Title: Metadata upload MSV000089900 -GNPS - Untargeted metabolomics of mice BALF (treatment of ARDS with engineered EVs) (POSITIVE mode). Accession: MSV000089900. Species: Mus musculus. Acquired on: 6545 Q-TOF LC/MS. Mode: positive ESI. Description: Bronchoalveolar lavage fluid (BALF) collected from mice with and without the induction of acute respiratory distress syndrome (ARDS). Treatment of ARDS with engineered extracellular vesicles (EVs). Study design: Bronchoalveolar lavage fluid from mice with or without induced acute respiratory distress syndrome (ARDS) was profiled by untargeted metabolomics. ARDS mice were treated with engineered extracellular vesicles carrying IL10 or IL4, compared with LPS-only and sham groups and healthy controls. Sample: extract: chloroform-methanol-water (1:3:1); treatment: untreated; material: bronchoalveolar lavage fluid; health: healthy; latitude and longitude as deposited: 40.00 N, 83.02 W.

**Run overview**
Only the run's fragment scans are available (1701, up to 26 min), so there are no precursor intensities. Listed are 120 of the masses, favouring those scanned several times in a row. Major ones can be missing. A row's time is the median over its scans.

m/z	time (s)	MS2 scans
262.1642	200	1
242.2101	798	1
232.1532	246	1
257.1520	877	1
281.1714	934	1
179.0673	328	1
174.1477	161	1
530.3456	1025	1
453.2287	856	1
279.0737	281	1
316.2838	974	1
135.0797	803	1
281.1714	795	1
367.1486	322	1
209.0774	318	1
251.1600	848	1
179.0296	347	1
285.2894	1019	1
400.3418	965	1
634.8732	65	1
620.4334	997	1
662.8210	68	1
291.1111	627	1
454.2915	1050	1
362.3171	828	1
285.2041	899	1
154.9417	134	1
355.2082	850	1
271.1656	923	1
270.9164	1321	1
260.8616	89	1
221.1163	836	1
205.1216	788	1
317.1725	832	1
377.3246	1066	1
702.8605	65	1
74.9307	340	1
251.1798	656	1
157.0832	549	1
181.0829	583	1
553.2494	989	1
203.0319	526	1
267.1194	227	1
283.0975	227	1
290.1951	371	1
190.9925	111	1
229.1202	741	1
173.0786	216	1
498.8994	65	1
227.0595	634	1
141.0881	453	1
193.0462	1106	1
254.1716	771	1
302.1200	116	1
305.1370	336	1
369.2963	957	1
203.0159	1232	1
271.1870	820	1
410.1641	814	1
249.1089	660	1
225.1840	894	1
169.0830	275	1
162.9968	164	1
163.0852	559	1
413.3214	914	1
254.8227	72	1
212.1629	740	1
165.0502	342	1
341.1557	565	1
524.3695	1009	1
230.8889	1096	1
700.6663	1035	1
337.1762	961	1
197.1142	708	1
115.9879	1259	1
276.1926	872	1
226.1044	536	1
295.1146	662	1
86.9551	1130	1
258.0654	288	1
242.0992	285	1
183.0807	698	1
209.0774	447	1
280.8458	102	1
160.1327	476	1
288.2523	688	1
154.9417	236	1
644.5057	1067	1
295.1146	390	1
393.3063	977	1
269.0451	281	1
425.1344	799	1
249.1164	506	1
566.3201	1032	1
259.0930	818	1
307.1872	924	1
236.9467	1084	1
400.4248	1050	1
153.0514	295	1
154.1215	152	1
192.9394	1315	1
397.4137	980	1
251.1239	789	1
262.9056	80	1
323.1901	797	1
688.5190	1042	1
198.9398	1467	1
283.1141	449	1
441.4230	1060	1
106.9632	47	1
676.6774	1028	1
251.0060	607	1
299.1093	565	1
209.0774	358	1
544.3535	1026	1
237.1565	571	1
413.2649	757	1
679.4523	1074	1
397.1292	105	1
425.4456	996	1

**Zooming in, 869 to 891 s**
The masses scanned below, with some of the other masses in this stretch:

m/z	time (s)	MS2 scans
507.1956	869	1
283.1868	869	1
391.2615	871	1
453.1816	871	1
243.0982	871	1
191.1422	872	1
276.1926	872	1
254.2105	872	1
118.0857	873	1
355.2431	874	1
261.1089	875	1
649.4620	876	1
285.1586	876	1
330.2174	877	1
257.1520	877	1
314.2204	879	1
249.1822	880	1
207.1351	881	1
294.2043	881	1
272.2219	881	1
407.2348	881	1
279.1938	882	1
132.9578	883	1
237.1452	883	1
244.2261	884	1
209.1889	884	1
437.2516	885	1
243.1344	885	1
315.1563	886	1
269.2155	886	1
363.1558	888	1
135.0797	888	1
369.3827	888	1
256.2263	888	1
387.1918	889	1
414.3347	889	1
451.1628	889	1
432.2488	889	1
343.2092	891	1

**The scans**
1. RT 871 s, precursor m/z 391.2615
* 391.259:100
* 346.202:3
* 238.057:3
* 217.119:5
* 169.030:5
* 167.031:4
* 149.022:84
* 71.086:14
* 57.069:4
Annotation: Candidate ion formulas, none certain: C19H39N2O4S+ 0.31.

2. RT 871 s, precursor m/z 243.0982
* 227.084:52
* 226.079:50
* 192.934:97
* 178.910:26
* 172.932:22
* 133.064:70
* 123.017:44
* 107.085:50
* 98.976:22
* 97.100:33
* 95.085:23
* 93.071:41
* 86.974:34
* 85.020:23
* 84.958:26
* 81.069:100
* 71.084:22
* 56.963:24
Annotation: Not annotated.

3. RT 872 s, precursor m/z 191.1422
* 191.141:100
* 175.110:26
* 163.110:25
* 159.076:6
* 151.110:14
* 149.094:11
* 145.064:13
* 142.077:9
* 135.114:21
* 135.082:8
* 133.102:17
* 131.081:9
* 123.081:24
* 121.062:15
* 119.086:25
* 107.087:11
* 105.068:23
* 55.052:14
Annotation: Assigned product ions: 175.110 C12H15O+, 149.094 C10H13O+. Ion formula probably C13H19O+.

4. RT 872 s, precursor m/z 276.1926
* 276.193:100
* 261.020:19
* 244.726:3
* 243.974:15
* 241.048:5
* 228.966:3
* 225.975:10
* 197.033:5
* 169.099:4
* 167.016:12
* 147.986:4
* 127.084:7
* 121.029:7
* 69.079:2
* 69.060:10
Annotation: Composition C15H27NNaO2+; not identified further. Another ion of the same compound would help confirm this.

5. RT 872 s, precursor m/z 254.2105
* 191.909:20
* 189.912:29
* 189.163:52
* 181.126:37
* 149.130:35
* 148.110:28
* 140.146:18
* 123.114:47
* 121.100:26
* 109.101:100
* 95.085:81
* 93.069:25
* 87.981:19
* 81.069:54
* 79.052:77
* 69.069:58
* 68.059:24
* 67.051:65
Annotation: Assigned product ions: 109.101 C8H13+, 95.085 C7H11+, 69.069 C5H9+. Composition C15H28NO2+; not identified further. Some main peaks are unassigned, so the spectrum may be mixed.

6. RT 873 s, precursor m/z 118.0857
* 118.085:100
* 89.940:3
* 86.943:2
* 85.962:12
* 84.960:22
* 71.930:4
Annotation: Ion formula probably C5H12NO2+.

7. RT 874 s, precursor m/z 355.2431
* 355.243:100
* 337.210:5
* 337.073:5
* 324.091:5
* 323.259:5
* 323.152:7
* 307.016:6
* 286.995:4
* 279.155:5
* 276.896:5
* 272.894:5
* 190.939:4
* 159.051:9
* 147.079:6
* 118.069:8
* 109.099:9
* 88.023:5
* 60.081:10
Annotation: Unassigned.

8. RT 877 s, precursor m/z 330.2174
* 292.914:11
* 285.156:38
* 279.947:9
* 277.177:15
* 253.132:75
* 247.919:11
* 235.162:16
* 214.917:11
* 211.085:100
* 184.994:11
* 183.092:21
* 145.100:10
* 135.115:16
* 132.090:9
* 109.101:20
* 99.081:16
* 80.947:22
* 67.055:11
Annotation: Unknown.

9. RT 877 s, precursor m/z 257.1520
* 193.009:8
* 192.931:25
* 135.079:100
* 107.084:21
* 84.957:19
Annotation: Ion formula probably C17H21O2+. Some main peaks are unassigned, so the spectrum may be mixed.

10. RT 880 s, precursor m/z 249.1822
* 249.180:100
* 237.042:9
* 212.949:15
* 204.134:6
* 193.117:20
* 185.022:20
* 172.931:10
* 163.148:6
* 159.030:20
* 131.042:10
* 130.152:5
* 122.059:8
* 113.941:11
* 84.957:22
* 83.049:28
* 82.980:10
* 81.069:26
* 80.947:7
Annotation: Ion formula probably C14H26NaO2+. Another ion of the same compound would help confirm this.

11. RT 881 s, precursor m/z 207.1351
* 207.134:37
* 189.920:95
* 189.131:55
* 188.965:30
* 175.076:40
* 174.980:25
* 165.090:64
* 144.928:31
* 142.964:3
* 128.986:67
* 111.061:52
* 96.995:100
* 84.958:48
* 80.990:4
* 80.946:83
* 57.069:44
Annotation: Ion formula probably C11H20NaO2+. Another ion of the same compound would help confirm this. Some main peaks are unassigned, so the spectrum may be mixed.

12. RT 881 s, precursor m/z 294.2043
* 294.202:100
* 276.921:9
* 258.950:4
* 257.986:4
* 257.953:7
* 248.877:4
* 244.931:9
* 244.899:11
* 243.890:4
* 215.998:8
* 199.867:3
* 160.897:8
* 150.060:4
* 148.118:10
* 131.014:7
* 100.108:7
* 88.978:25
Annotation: Ion formula probably C15H29NNaO3+. Another ion of the same compound would help confirm this.

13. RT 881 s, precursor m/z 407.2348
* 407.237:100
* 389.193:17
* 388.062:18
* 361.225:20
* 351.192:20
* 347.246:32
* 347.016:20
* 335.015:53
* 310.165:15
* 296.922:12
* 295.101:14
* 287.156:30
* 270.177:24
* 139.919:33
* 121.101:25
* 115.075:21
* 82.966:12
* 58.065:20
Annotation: No confident match or formula.

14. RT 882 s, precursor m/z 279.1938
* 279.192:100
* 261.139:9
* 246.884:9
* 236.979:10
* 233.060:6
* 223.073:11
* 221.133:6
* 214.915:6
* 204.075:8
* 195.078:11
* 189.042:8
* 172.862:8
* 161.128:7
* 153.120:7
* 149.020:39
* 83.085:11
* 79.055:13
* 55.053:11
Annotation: Unassigned.

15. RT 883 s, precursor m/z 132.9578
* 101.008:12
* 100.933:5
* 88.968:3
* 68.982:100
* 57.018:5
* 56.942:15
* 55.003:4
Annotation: Likely inorganic or metal-containing ion. Estimated probability 0.80.

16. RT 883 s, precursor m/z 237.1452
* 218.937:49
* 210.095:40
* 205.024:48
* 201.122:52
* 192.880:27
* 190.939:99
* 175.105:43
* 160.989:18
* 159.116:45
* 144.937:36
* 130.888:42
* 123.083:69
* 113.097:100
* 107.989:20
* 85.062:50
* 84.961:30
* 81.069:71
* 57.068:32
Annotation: Unassigned.

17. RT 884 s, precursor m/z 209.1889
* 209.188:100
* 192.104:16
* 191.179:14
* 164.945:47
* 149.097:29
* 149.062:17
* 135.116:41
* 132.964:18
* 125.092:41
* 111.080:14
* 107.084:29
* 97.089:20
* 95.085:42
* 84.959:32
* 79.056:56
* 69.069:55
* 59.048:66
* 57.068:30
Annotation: Composition C14H25O+; not identified further.

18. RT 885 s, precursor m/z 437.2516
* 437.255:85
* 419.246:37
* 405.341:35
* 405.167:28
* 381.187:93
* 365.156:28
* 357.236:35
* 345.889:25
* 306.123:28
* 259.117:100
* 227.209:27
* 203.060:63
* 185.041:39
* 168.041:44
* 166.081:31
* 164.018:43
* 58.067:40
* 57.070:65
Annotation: Mass differences fit C4H8 to 381.187.

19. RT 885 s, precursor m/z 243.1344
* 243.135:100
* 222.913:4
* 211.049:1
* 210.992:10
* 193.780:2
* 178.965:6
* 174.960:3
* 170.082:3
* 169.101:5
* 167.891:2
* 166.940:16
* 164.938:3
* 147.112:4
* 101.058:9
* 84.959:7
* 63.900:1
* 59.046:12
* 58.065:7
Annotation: Composition C14H20NaO2+; not identified further. Another ion of the same compound would help confirm this.

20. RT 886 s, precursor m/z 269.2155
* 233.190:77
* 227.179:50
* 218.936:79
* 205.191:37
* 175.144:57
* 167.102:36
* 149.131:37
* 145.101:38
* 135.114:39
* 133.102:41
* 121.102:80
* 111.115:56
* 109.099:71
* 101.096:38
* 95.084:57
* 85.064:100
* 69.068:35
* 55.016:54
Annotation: No confident match or formula.

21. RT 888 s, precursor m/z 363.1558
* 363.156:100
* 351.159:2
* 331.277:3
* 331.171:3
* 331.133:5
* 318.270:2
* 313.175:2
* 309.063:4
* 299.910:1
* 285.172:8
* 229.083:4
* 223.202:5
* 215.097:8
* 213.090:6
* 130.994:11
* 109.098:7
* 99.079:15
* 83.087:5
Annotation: Composition C21H24NaO4+; not identified further. Another ion of the same compound would help confirm this.

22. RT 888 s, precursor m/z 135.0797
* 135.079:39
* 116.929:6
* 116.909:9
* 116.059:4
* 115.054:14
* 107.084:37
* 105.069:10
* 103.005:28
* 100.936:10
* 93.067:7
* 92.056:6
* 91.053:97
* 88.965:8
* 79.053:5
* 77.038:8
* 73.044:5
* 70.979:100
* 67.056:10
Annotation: Ion formula probably C9H11O+. The call may need more than this one scan.

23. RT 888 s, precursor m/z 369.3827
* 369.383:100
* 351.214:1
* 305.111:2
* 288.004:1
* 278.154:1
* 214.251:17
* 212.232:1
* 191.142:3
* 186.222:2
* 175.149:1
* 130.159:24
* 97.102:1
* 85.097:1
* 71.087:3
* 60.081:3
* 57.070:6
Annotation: Ion formula probably C23H49N2O+. A better scan would help confirm this. Estimated probability 0.81.

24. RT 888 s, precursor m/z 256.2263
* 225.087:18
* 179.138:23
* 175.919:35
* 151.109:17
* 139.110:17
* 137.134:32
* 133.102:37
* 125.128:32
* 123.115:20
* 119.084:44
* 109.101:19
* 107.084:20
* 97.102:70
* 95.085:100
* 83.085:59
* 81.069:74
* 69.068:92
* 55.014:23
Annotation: Composition C15H30NO2+; not identified further. A better scan would help confirm this. Some main peaks are unassigned, so the spectrum may be mixed.

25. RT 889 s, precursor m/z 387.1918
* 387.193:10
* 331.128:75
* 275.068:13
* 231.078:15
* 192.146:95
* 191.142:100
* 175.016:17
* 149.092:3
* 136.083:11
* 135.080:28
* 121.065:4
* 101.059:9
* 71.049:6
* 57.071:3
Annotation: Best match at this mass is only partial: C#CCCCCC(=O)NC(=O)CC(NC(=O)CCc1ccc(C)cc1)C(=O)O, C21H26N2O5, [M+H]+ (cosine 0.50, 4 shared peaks). Mass differences fit C4H8 to 331.128.

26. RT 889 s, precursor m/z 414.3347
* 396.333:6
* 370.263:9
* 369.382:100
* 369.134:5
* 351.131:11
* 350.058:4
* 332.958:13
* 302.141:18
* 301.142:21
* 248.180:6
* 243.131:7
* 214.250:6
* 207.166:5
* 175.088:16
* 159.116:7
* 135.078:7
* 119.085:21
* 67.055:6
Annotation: Ion formula probably C27H44NO2+. Some main peaks are unassigned, so the spectrum may be mixed.

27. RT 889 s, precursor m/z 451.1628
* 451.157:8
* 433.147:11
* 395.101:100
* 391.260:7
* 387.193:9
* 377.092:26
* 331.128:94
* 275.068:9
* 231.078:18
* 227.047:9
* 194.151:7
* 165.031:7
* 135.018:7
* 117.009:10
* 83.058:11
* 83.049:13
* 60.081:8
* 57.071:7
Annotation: Mass differences fit C4H8 to 395.101.

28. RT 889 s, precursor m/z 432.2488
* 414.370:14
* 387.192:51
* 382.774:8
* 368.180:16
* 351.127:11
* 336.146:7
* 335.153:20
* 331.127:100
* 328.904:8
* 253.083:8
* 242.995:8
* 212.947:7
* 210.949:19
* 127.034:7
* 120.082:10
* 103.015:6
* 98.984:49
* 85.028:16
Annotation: Mass differences fit C2H7N to 387.192.

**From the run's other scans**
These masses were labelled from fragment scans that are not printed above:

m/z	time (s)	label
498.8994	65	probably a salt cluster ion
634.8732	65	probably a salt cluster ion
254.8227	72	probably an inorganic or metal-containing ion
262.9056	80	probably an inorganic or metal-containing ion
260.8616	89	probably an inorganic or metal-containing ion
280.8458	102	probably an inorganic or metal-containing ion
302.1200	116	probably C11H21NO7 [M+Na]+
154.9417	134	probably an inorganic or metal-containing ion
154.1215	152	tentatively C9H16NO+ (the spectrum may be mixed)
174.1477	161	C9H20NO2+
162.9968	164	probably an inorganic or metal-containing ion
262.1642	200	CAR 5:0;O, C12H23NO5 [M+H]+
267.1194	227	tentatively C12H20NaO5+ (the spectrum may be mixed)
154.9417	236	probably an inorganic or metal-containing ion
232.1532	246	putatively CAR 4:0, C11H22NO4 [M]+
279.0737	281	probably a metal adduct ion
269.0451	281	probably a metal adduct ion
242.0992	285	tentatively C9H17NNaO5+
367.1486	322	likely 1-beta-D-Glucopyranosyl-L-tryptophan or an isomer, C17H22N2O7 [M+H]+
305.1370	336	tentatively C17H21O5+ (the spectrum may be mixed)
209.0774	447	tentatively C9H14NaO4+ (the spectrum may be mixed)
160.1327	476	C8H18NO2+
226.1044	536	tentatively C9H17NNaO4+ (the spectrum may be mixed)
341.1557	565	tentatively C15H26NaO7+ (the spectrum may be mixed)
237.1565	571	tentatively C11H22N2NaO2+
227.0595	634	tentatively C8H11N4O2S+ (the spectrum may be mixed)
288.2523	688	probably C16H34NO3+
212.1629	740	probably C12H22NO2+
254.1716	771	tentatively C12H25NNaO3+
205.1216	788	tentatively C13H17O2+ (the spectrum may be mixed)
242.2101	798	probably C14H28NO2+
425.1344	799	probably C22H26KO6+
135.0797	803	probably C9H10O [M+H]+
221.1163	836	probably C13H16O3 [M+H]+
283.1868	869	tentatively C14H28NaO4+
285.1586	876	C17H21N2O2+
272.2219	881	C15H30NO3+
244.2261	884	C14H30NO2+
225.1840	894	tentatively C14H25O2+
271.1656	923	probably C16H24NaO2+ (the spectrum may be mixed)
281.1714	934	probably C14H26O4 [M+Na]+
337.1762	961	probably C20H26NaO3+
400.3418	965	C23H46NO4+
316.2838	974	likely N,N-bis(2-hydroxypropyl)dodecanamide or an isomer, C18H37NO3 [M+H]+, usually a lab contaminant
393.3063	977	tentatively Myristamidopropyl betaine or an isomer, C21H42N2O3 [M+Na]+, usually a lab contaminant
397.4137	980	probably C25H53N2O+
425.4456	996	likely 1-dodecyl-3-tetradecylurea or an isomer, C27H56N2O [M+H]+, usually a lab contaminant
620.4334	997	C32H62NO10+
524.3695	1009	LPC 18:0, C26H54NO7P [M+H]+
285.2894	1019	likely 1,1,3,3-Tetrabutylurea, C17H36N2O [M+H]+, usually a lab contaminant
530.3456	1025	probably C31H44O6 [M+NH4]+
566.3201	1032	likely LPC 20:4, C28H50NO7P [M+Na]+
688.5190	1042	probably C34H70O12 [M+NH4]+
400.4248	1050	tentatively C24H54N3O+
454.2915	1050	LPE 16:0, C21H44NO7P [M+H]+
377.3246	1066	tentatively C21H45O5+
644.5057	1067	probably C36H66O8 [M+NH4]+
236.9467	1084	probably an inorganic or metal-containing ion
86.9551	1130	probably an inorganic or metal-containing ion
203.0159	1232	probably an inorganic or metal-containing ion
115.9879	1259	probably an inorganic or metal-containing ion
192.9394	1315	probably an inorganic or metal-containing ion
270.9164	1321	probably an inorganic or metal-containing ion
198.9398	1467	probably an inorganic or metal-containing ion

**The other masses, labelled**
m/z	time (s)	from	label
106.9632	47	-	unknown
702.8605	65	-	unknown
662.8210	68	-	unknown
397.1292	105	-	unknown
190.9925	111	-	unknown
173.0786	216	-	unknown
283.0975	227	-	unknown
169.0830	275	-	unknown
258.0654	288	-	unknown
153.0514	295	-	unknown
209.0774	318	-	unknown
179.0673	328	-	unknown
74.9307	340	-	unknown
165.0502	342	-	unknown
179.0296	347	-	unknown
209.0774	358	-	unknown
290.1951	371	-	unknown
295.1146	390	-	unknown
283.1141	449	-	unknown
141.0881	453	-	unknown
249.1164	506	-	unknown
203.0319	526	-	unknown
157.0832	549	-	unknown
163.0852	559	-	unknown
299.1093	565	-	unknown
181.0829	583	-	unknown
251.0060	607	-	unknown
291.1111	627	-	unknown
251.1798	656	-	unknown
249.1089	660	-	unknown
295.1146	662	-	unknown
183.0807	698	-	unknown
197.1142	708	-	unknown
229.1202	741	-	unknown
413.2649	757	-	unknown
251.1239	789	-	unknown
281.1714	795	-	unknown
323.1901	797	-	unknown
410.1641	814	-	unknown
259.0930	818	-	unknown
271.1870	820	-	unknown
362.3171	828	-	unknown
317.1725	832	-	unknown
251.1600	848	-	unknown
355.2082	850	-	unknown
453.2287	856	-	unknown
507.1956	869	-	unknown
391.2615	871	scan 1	unknown
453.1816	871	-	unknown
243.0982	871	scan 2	unknown
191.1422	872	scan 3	tentatively C13H19O+
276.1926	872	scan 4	probably C15H27NNaO2+
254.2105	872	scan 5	probably C15H28NO2+ (the spectrum may be mixed)
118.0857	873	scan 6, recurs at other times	tentatively C5H12NO2+ (perhaps background, or a peak's tail)
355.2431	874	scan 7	unknown
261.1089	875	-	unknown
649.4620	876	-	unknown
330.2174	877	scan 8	unknown
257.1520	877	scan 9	tentatively C17H21O2+ (the spectrum may be mixed)
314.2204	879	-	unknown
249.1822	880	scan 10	tentatively C14H26NaO2+
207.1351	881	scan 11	tentatively C11H20NaO2+ (the spectrum may be mixed)
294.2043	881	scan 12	tentatively C15H29NNaO3+
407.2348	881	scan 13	unknown
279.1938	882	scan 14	unknown
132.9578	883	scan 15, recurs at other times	probably an inorganic or metal-containing ion (perhaps background, or a peak's tail)
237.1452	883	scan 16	unknown
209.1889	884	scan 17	probably C14H25O+
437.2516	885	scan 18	unknown
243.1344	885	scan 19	probably C14H20NaO2+
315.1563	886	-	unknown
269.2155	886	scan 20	unknown
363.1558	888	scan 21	probably C21H24NaO4+
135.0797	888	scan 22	tentatively C9H11O+
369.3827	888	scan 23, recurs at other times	tentatively C23H49N2O+ (perhaps background, or a peak's tail)
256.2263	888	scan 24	probably C15H30NO2+ (the spectrum may be mixed)
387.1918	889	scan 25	unknown
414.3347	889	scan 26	tentatively C27H44NO2+ (the spectrum may be mixed)
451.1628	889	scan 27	unknown
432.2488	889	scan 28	unknown
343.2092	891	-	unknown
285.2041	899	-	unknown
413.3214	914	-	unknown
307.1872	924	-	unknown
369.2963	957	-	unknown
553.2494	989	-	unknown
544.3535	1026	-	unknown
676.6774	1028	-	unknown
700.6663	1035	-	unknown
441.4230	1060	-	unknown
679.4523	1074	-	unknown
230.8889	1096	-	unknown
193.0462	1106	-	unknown